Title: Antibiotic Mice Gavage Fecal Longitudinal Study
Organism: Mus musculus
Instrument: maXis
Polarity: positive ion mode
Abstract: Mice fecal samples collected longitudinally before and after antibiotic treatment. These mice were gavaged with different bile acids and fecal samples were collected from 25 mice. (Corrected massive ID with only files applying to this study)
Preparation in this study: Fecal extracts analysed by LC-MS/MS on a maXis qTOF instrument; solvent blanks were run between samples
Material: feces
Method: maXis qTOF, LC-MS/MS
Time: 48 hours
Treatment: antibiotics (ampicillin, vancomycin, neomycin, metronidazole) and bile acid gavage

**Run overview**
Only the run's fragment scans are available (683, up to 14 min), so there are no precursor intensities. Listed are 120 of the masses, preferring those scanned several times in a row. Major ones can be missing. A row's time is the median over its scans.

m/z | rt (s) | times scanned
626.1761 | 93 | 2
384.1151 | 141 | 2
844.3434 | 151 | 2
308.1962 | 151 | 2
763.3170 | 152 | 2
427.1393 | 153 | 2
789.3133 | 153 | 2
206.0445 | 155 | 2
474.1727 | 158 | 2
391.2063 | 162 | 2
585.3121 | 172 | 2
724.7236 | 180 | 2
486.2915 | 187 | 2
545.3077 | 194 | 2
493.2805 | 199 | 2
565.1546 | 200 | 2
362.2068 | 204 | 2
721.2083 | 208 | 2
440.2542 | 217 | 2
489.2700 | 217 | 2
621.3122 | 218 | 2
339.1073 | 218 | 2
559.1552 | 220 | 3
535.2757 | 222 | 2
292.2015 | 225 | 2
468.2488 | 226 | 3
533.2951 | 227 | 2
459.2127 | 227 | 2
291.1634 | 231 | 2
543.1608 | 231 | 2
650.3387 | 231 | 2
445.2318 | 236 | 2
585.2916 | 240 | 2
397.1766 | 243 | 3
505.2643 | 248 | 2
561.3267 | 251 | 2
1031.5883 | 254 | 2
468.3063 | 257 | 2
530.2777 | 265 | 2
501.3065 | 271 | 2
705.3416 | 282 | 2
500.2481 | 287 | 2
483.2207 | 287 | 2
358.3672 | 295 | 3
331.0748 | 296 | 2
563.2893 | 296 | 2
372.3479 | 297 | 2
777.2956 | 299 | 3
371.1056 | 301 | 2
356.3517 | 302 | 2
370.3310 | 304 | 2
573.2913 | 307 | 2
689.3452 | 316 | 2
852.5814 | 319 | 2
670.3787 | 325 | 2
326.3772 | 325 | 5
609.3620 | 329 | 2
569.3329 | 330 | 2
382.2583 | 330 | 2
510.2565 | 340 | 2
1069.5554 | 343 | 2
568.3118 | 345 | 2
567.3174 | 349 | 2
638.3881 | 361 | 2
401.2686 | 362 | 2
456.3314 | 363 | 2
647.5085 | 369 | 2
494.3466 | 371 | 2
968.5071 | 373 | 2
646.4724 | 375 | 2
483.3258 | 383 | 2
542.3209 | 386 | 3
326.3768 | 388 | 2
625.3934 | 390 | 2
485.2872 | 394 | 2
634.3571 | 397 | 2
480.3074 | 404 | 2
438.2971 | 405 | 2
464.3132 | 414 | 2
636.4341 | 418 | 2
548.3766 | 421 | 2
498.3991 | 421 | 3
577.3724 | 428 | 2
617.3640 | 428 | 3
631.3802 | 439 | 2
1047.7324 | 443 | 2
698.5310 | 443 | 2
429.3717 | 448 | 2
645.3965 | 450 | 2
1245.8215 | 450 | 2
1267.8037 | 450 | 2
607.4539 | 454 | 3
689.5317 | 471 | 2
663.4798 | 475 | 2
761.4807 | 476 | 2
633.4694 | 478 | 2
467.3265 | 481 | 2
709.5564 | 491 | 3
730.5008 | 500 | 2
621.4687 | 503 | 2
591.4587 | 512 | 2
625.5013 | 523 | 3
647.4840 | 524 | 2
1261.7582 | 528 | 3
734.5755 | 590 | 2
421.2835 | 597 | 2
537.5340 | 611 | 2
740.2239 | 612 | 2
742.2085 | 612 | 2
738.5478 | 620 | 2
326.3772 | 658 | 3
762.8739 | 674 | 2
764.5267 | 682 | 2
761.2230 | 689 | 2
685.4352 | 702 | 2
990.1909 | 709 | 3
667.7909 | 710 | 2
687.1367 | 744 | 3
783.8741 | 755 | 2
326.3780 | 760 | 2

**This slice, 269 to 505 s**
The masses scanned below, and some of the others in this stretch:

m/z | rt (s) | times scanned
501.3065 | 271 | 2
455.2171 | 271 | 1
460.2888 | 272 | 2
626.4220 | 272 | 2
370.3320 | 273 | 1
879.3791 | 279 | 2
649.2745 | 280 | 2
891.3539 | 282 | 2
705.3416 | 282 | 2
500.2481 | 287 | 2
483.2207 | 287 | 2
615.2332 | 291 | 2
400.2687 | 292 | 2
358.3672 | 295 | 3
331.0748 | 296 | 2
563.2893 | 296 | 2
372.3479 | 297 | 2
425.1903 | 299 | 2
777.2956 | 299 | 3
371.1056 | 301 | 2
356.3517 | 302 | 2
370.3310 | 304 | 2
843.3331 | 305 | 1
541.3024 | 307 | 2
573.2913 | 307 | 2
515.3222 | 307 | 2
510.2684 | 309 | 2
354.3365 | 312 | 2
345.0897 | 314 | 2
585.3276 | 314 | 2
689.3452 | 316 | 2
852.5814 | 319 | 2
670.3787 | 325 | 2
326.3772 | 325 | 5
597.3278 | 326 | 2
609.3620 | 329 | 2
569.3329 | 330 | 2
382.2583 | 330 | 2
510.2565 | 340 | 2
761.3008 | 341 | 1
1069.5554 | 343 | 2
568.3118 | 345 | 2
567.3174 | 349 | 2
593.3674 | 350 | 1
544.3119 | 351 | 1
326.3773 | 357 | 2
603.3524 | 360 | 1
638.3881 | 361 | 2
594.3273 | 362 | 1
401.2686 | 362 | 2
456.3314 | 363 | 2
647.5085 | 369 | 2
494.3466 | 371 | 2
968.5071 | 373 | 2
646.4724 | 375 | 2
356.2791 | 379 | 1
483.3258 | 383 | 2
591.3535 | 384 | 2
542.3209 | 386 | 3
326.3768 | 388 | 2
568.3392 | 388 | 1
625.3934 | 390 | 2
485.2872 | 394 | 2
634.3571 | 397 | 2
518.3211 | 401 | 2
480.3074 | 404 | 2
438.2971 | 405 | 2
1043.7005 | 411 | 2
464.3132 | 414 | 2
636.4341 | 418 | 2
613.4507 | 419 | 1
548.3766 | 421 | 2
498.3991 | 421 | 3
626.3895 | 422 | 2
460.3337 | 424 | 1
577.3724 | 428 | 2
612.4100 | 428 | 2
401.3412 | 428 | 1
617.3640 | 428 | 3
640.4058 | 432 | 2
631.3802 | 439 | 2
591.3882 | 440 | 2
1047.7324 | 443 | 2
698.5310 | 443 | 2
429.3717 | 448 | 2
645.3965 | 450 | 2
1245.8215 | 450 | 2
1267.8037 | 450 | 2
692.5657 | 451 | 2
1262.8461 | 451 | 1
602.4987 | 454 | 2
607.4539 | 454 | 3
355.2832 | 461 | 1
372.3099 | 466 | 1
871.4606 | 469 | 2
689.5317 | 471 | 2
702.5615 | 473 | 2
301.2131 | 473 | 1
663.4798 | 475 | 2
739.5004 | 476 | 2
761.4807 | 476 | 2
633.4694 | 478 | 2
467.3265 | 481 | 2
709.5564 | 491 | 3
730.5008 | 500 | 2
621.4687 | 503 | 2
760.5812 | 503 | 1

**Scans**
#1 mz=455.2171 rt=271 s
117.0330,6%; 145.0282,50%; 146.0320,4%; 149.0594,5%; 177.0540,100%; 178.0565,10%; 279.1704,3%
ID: C25H31N2O6+; most likely C25H30N2O6 as [M+H]+. No structure assigned.
Fragment ions:
177.0540: C10H9O3+
149.0594: C9H9O2+
145.0282: C9H5O2+
117.0330: C8H5O+
Candidates for C25H30N2O6 [M+H]+, with the chance of each:
COc1cc(C=CC(=O)NCCCCCNC(=O)C=Cc2ccc(O)c(OC)c2)ccc1O (in silico) 0.21
other 0.79

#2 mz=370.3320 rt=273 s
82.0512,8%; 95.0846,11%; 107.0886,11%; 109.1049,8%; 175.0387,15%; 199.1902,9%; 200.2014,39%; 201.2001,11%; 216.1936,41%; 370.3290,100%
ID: Ion formula probably C22H44NO3+. This scan alone may not settle the call.

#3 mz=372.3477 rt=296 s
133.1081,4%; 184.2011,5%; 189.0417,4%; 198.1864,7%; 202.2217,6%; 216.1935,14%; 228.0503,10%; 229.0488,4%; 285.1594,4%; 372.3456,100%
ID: Ion formula probably C22H46NO3+. This scan alone may not settle the call.

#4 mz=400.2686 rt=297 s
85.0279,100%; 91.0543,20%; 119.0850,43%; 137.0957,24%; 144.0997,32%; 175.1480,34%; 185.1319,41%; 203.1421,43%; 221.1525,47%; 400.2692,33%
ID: The ion is C21H38NO6+.
Fragment ions:
400.2692: C21H38NO6+ precursor
221.1525: C14H21O2+
203.1421: C14H19O+
185.1319: C14H17+
175.1480: C13H19+
137.0957: C9H13O+
119.0850: C9H11+
91.0543: C7H7+
85.0279: C4H5O2+

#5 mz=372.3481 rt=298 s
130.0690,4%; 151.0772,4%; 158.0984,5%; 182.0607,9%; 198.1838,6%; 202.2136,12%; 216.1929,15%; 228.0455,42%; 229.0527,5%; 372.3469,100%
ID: Ion formula probably C22H46NO3+. This scan alone may not settle the call.

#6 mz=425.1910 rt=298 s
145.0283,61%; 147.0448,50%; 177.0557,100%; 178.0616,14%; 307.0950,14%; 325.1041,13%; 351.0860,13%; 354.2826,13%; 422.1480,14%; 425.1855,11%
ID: Formula: undetermined. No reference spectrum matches.

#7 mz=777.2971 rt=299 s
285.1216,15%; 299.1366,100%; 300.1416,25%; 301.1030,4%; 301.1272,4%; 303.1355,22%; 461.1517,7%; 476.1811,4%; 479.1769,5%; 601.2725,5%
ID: C39H45N4O13+; most likely C39H44N4O13 as [M+H]+. No structure assigned. Likely class: Tetrapyrroles and derivatives. This scan alone may not settle the call.
Fragment ions:
476.1811: C26H26N3O6+
461.1517: C17H25N4O11+
303.1355: C19H17N3O+•
301.1272: C14H21O7+
301.1030: C12H17N2O7+
299.1366: C14H21NO6+•
285.1216: C16H17N2O3+

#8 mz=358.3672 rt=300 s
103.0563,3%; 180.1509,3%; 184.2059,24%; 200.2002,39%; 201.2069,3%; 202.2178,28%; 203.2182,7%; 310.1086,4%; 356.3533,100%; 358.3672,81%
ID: The ion is C22H48NO2+. This scan alone may not settle the call.

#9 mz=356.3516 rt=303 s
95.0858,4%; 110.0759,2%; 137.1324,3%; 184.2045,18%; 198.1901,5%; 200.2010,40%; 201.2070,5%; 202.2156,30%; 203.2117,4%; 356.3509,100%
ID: The ion is C22H46NO2+. This scan alone may not settle the call.
Fragment ions:
356.3509: C22H46NO2+ precursor
202.2156: C12H28NO+
200.2010: C12H26NO+
137.1324: C10H17+
95.0858: C7H11+

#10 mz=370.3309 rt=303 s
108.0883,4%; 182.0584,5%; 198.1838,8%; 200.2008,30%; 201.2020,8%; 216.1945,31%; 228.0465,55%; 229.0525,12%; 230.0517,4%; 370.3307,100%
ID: Ion formula probably C22H44NO3+.

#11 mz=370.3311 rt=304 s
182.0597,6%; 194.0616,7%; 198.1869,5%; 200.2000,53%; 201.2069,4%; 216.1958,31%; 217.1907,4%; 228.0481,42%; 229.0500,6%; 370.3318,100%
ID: The ion is C22H44NO3+.
Fragment ions:
370.3318: C22H44NO3+ precursor
216.1958: C12H26NO2+
200.2000: C12H26NO+

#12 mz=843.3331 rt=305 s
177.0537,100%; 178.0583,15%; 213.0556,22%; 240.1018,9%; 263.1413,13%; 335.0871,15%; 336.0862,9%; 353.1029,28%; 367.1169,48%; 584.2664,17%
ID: Formula: undetermined. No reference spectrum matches.

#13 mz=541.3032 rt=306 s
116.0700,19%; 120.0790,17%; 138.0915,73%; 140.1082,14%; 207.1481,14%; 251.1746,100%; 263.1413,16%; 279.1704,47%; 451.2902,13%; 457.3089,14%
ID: Ion formula probably C29H41N4O6+. This scan alone may not settle the call.
Fragment ions:
279.1704: C15H23N2O3+
263.1413: C17H17N3+•
251.1746: C14H23N2O2+
207.1481: C12H19N2O+
138.0915: C8H12NO+
116.0700: C5H10NO2+

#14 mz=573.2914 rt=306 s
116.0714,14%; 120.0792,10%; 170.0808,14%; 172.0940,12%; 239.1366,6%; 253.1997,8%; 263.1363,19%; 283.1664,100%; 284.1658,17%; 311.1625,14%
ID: Ion formula probably C29H41N4O8+. This scan alone may not settle the call.
Fragment ions:
283.1664: C17H21N3O+•
170.0808: C8H12NO3+

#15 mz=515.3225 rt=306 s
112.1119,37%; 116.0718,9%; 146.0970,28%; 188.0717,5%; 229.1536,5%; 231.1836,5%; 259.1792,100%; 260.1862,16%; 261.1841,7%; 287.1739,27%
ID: C28H43N4O5+; most likely C28H42N4O5 as [M+H]+. No structure assigned.
Fragment ions:
287.1739: C17H23N2O2+
260.1862: C13H26NO4+
259.1792: C16H23N2O+
229.1536: C11H21N2O3+
146.0970: C10H12N+
112.1119: C7H14N+

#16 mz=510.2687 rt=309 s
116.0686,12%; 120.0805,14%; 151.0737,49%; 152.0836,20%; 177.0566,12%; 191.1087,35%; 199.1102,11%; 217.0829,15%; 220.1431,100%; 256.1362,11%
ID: Small ions: 120.0805 C8H10N+. Formula: undetermined. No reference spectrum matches.

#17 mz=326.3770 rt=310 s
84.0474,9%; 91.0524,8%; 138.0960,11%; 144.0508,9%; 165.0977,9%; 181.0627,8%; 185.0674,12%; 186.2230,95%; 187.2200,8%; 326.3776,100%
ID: Ion formula probably C22H48N+.

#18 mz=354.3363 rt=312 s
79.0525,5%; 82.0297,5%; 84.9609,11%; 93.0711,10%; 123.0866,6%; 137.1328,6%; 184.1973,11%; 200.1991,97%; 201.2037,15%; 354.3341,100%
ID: The ion is C22H44NO2+. This scan alone may not settle the call.

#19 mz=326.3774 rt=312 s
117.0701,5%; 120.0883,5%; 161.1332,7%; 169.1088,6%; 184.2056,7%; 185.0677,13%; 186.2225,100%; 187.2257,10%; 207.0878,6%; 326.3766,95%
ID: Ion formula probably C22H48N+.

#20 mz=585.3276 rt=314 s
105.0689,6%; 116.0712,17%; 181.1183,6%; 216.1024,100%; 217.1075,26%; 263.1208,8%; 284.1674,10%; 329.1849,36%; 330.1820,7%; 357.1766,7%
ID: Small ions: 116.0712 C5H10NO2+, 105.0689 C8H9+. Formula: undetermined. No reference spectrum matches.

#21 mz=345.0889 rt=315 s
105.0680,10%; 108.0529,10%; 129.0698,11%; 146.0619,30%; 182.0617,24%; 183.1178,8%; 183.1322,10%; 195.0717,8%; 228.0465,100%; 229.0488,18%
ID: Small ions: 129.0698 C10H9+. Formula: undetermined. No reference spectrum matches.

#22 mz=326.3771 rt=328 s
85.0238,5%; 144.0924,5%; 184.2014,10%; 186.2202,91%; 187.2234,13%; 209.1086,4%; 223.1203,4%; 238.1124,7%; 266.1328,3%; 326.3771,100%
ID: Ion formula probably C22H48N+.

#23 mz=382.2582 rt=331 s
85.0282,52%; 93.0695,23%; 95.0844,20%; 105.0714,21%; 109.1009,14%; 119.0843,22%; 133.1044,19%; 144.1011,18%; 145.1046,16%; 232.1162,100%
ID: Fragments are those of a acylcarnitine. Mass fits CAR 14:3;O, C21H35NO5, as [M+H]+.
Fragment ions:
144.1011: C7H14NO2+
109.1009: C8H13+
95.0844: C7H11+
93.0695: C7H9+
85.0282: C4H5O2+

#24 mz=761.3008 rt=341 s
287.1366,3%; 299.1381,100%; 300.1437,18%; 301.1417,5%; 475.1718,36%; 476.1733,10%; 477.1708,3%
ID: [M+H]+ of C39H44N4O12; a weak lead is Bilirubin glucuronide, C=CC1=C(C)C(=Cc2[nH]c(Cc3[nH]c(C=C4NC(=O)C(C)=C4C=C)c(C)c3CCC(=O)O)c(CCC(=O)OC3OC(C(=O)O)C(O)C(O)C3O)c2C)NC1=O or something close to it.
Fragment ions:
475.1718: C23H27N2O9+
299.1381: C17H19N2O3+
Candidates for C39H44N4O12 [M+H]+, with the chance of each:
Bilirubin glucuronide, C=CC1=C(C)C(=Cc2[nH]c(Cc3[nH]c(C=C4NC(=O)C(C)=C4C=C)c(C)c3CCC(=O)O)c(CCC(=O)OC3OC(C(=O)O)C(O)C(O)C3O)c2C)NC1=O 0.23
mono(glucosyluronic acid)bilirubin, C=CC1=C(C)C(=Cc2[nH]c(Cc3[nH]c(C=C4NC(=O)C(C)=C4C=C)c(C)c3CCC(=O)OC3OC(C(=O)O)C(O)C(O)C3O)c(CCC(=O)O)c2C)NC1=O 0.21
C=CC1=C(C)C(=Cc2[nH]c(Cc3[nH]c(C=C4NC(=O)C(C)=C4C=C)c(C)c3CCC(=O)O)c(CCC(=O)OC3C(O)C(O)OC(C(=O)O)C3O)c2C)NC1=O 0.03
C=CC1=C(C)C(=Cc2[nH]c(Cc3[nH]c(C=C4NC(=O)C(C)=C4C=C)c(C)c3CCC(=O)O)c(CCC(=O)OC3C(O)OC(C(=O)O)C(O)C3O)c2C)NC1=O 0.03
other 0.50

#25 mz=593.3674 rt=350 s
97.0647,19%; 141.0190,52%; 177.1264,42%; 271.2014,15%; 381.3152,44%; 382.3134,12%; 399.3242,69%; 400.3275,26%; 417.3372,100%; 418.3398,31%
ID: C33H53O9+; most likely C33H52O9 as [M+H]+. No structure assigned.
Fragment ions:
417.3372: C27H45O3+
399.3242: C27H43O2+
381.3152: C27H41O+
177.1264: C12H17O+
141.0190: C6H5O4+
97.0647: C6H9O+

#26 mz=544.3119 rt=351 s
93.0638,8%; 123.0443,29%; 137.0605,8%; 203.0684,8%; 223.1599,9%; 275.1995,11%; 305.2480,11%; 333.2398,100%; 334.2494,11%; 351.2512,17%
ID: Ion formula probably C27H46NO10+. This scan alone may not settle the call.

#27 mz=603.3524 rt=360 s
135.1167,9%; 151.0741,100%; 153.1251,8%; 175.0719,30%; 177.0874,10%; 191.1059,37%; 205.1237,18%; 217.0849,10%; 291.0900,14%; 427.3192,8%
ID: Ion formula probably C34H51O9+. This scan alone may not settle the call.

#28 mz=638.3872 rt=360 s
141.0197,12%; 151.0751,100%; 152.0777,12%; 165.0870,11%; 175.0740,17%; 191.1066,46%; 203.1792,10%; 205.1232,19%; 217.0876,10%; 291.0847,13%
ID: C34H56NO10+; most likely C34H52O10 as [M+NH4]+. No structure assigned.
Fragment ions:
291.0847: C15H15O6+
217.0876: C16H11N+•
203.1792: C15H23+
191.1066: C12H15O2+
151.0751: C9H11O2+

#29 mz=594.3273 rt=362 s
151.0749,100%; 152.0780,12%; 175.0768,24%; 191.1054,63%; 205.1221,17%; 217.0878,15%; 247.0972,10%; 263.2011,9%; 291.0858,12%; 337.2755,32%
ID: The ion is C31H48NO10+.
Fragment ions:
337.2755: C24H35N+•
291.0858: C15H15O6+
263.2011: C17H27O2+
247.0972: C14H15O4+
217.0878: C16H11N+•
205.1221: C13H17O2+
191.1054: C12H15O2+
151.0749: C9H11O2+

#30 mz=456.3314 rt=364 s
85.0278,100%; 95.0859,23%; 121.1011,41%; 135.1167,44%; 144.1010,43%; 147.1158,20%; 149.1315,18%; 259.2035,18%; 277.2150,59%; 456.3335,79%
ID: CAR 18:2;O2, C25H45NO6, [M+H]+; acylcarnitine by its class-specific fragments.
Fragment ions:
456.3335: C25H46NO6+ precursor
277.2150: C18H29O2+
149.1315: C11H17+
147.1158: C11H15+
144.1010: C7H14NO2+
135.1167: C10H15+
121.1011: C9H13+
95.0859: C7H11+
85.0278: C4H5O2+

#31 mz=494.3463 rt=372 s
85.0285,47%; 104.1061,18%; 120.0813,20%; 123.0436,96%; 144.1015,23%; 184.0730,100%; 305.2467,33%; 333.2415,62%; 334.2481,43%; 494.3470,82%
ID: Lipid: CAR 21:4;O2 (C28H47NO6, [M+H]+).
Fragment ions:
494.3470: C28H48NO6+ precursor
334.2481: C21H34O3+•
333.2415: C21H33O3+
305.2467: C20H33O2+
144.1015: C7H14NO2+
123.0436: C7H7O2+
120.0813: C8H10N+
104.1061: C5H14NO+
85.0285: C4H5O2+

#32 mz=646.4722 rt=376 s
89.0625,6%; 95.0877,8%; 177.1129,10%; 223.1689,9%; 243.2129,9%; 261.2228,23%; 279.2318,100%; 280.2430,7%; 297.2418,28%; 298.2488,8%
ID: C31H68NO12+; most likely C31H64O12 as [M+NH4]+. No structure assigned. This scan alone may not settle the call.
Fragment ions:
297.2418: C18H33O3+
279.2318: C18H31O2+
223.1689: C14H23O2+
177.1129: C8H17O4+
Candidates for C31H64O12 [M+NH4]+, with the chance of each:
CCCCCCCCCOCCOCCOCCOCCOCCOCCOCCOCCOCCOCCOCCO 0.33
other 0.67

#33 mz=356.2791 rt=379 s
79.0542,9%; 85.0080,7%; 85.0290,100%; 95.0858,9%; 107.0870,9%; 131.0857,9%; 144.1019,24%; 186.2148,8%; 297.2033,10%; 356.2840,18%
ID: acylcarnitine; CAR 13:1; C20H37NO4; [M+H]+.
Fragment ions:
144.1019: C7H14NO2+
131.0857: C10H11+
95.0858: C7H11+
85.0290: C4H5O2+
79.0542: C6H7+

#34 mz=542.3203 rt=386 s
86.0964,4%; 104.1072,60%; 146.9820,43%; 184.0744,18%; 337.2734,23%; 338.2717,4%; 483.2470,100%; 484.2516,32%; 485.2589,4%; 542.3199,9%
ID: The ion is C26H50NNaO7P+. Likely class: Glycerophospholipids.
Fragment ions:
542.3199: C26H50NNaO7P+ precursor
483.2470: C23H41NaO7P+ (loss of C3H9N)
337.2734: C21H37O3+
146.9820: C2H5NaO4P+
104.1072: C5H14NO+
86.0964: C5H12N+

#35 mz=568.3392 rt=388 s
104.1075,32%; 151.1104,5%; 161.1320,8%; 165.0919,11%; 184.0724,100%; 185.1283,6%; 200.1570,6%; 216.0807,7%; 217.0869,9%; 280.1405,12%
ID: lysophosphatidylcholine; LPC 22:6; C30H50NO7P; [M+H]+.
Fragment ions:
216.0807: C16H10N+
184.0724: C5H15NO4P+
161.1320: C12H17+
104.1075: C5H14NO+

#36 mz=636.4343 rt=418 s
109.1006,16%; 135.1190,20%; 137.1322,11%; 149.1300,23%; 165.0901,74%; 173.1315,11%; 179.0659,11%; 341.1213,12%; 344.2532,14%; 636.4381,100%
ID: Small ions: 173.1315 C13H17+, 137.1322 C10H17+, 109.1006 C8H13+. Formula: undetermined. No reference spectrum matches.

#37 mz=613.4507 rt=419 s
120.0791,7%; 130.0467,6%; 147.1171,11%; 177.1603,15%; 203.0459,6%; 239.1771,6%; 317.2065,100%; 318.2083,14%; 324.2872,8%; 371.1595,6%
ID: Ion formula probably C31H65O11+. This ion alone may not settle the call. Much of the strong signal is not assigned to this ion.

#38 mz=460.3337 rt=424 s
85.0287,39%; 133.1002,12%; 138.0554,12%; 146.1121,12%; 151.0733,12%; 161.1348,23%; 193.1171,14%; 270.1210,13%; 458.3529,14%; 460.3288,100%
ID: Small ions: 138.0554 C7H8NO2+, 133.1002 C10H13+, 85.0287 C4H5O2+. Formula: undetermined. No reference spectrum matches.

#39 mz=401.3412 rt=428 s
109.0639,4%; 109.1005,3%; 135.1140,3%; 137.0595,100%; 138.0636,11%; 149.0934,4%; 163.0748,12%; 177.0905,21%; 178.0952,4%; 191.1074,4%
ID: The ion is C27H45O2+. Likely class: Prenol lipids.
Fragment ions:
191.1074: C12H15O2+
177.0905: C11H13O2+
163.0748: C10H11O2+
137.0595: C8H9O2+

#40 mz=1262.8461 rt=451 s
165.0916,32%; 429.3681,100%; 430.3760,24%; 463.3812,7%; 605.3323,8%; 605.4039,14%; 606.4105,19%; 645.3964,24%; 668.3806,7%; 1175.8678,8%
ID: Ion formula probably C70H120NO18+. This ion alone may not settle the call. Much of the strong signal is not assigned to this ion.

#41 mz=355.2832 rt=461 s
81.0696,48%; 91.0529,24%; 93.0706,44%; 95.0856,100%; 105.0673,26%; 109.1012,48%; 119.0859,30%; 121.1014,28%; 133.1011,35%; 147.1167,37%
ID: C21H39O4+; most likely C21H38O4 as [M+H]+. No structure assigned. Likely class: Fatty Acyls.
Fragment ions:
147.1167: C11H15+
133.1011: C10H13+
121.1014: C9H13+
119.0859: C9H11+
109.1012: C8H13+
95.0856: C7H11+
93.0706: C7H9+
81.0696: C6H9+

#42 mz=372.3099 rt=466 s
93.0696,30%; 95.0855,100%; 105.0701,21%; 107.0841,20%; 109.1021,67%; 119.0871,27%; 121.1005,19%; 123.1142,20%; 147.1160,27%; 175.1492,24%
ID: Appears at about the same time as scan 41, and together they fit one molecule, C21H38O4, as [M+H]+ there and [M+NH4]+ here. Probably MG 18:2, C21H38O4, as [M+NH4]+.
Fragment ions:
147.1160: C11H15+
121.1005: C9H13+
105.0701: C8H9+
95.0855: C7H11+
93.0696: C7H9+

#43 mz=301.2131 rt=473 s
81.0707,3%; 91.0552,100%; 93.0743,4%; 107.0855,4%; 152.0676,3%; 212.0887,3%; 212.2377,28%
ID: The ion is C18H30NaO2+. This ion alone may not settle the call.

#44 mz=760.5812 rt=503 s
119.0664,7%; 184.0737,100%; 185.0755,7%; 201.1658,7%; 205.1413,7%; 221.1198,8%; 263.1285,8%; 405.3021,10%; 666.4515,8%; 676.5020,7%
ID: [M+H]+ of PC 34:1, C42H82NO8P (rule-based lipid annotation).
Fragment ions:
263.1285: C15H19O4+
184.0737: C5H15NO4P+

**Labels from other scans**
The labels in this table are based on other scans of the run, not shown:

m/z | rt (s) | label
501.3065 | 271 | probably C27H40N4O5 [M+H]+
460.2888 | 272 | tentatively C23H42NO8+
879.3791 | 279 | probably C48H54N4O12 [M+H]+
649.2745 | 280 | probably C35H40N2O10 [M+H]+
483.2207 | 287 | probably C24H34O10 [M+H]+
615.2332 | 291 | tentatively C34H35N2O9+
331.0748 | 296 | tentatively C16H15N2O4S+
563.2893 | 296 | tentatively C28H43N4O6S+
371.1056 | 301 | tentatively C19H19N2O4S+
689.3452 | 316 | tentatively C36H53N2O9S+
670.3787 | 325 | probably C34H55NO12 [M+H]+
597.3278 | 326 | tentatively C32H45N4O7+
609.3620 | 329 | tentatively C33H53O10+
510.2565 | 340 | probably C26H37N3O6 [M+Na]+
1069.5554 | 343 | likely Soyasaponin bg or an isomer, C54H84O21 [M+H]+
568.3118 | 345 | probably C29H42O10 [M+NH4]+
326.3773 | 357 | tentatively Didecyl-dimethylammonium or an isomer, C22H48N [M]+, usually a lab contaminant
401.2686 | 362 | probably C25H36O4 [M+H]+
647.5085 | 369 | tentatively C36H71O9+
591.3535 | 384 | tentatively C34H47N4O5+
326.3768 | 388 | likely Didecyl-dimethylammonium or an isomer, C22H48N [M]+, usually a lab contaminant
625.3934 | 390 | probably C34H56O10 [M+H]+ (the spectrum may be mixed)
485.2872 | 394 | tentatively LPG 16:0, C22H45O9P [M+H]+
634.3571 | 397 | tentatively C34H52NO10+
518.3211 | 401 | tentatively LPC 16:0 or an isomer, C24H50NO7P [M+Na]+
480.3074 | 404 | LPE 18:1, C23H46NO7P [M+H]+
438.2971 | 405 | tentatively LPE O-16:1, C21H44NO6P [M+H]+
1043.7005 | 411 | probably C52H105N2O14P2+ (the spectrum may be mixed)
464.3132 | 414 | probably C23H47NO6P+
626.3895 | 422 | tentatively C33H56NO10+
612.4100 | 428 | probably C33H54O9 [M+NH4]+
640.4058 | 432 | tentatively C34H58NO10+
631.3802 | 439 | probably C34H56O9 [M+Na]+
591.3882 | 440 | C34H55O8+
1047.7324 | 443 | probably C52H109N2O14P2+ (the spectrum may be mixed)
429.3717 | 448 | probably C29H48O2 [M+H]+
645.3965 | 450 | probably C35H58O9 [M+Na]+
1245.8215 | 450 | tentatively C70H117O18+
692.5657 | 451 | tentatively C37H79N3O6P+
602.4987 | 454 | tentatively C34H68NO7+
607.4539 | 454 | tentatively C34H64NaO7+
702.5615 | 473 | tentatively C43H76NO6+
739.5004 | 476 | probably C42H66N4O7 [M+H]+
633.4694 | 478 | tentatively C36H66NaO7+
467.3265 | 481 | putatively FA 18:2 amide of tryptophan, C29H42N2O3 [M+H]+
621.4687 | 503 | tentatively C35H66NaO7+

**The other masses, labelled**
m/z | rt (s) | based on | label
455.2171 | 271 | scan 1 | probably C25H30N2O6 [M+H]+
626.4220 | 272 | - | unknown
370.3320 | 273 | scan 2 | tentatively C22H44NO3+
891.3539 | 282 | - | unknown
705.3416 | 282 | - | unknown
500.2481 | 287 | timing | probably [M+NH4]+ of the molecule that gives 483.2207 (C24H34O10)
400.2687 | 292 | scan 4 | C21H38NO6+
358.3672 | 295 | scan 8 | probably C22H48NO2+
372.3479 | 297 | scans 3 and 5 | tentatively C22H46NO3+
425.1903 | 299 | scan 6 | unknown
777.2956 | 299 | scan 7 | probably C39H44N4O13 [M+H]+
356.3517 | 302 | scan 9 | probably C22H46NO2+
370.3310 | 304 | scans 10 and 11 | tentatively C22H44NO3+
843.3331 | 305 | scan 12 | unknown
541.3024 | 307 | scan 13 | tentatively C29H41N4O6+
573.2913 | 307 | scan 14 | tentatively C29H41N4O8+
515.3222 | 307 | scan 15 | probably C28H42N4O5 [M+H]+
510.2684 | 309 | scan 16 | unknown
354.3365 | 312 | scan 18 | probably C22H44NO2+
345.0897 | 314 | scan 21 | unknown
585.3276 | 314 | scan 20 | unknown
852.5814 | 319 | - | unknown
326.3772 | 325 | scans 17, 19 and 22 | tentatively C22H48N+
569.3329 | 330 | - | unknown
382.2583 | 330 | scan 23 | CAR 14:3;O, C21H35NO5 [M+H]+
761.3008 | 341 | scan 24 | tentatively Bilirubin glucuronide or an isomer, C39H44N4O12 [M+H]+
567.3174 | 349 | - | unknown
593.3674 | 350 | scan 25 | probably C33H52O9 [M+H]+
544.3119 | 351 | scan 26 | tentatively C27H46NO10+
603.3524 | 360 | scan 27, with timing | probably [M+H-H2O]+ of the molecule that gives 638.3881 (C34H52O10)
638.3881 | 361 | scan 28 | probably C34H52O10 [M+NH4]+
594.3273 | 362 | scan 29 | C31H48NO10+
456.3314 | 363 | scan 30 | CAR 18:2;O2, C25H45NO6 [M+H]+
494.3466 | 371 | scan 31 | CAR 21:4;O2, C28H47NO6 [M+H]+
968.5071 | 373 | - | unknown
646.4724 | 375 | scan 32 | probably C31H64O12 [M+NH4]+
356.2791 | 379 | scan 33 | CAR 13:1, C20H37NO4 [M+H]+
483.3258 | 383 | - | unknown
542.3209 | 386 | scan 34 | C26H50NNaO7P+
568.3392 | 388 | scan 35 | LPC 22:6, C30H50NO7P [M+H]+
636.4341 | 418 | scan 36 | unknown
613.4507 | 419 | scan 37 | tentatively C31H65O11+ (the spectrum may be mixed)
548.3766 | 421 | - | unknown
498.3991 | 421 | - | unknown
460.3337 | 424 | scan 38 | unknown
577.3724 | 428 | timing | probably [M+H-H2O]+ of the molecule that gives 612.4100 (C33H54O9)
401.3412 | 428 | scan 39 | C27H45O2+
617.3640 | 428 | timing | probably [M+Na]+ of the molecule that gives 612.4100 (C33H54O9)
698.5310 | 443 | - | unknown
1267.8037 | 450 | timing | probably [2M+Na]+ of the molecule that gives 645.3965 (C35H58O9)
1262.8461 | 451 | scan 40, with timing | probably [2M+NH4]+ of the molecule that gives 645.3965 (C35H58O9)
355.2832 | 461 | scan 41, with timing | probably [M+H]+ of the molecule that gives 372.3099 (likely MG 18:2)
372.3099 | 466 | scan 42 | likely MG 18:2, C21H38O4 [M+NH4]+
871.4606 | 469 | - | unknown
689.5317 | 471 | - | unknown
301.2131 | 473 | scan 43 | probably C18H30NaO2+
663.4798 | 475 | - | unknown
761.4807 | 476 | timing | probably [M+Na]+ of the molecule that gives 739.5004 (C42H66N4O7)
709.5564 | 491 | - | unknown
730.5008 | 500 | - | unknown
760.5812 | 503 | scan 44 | PC 34:1, C42H82NO8P [M+H]+

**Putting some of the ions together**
- At 287 s, 2 masses probably come from one molecule, C24H34O10: 483.2207 [M+H]+ and 500.2481 [M+NH4]+.
- At 361 s, 2 masses probably come from one molecule, C34H52O10: 638.3881 [M+NH4]+ and 603.3524 [M+H-H2O]+.
- At 428 s, 3 masses probably come from one molecule, C33H54O9: 612.4100 [M+NH4]+, 617.3640 [M+Na]+ and 577.3724 [M+H-H2O]+.
- At 450 s, 3 masses probably come from one molecule, C35H58O9: 645.3965 [M+Na]+, 1267.8037 [2M+Na]+ and 1262.8461 [2M+NH4]+.
- At 466 s, 2 masses probably come from one molecule, likely MG 18:2 (C21H38O4): 372.3099 [M+NH4]+ and 355.2832 [M+H]+.
- At 476 s, 2 masses probably come from one molecule, C42H66N4O7: 739.5004 [M+H]+ and 761.4807 [M+Na]+.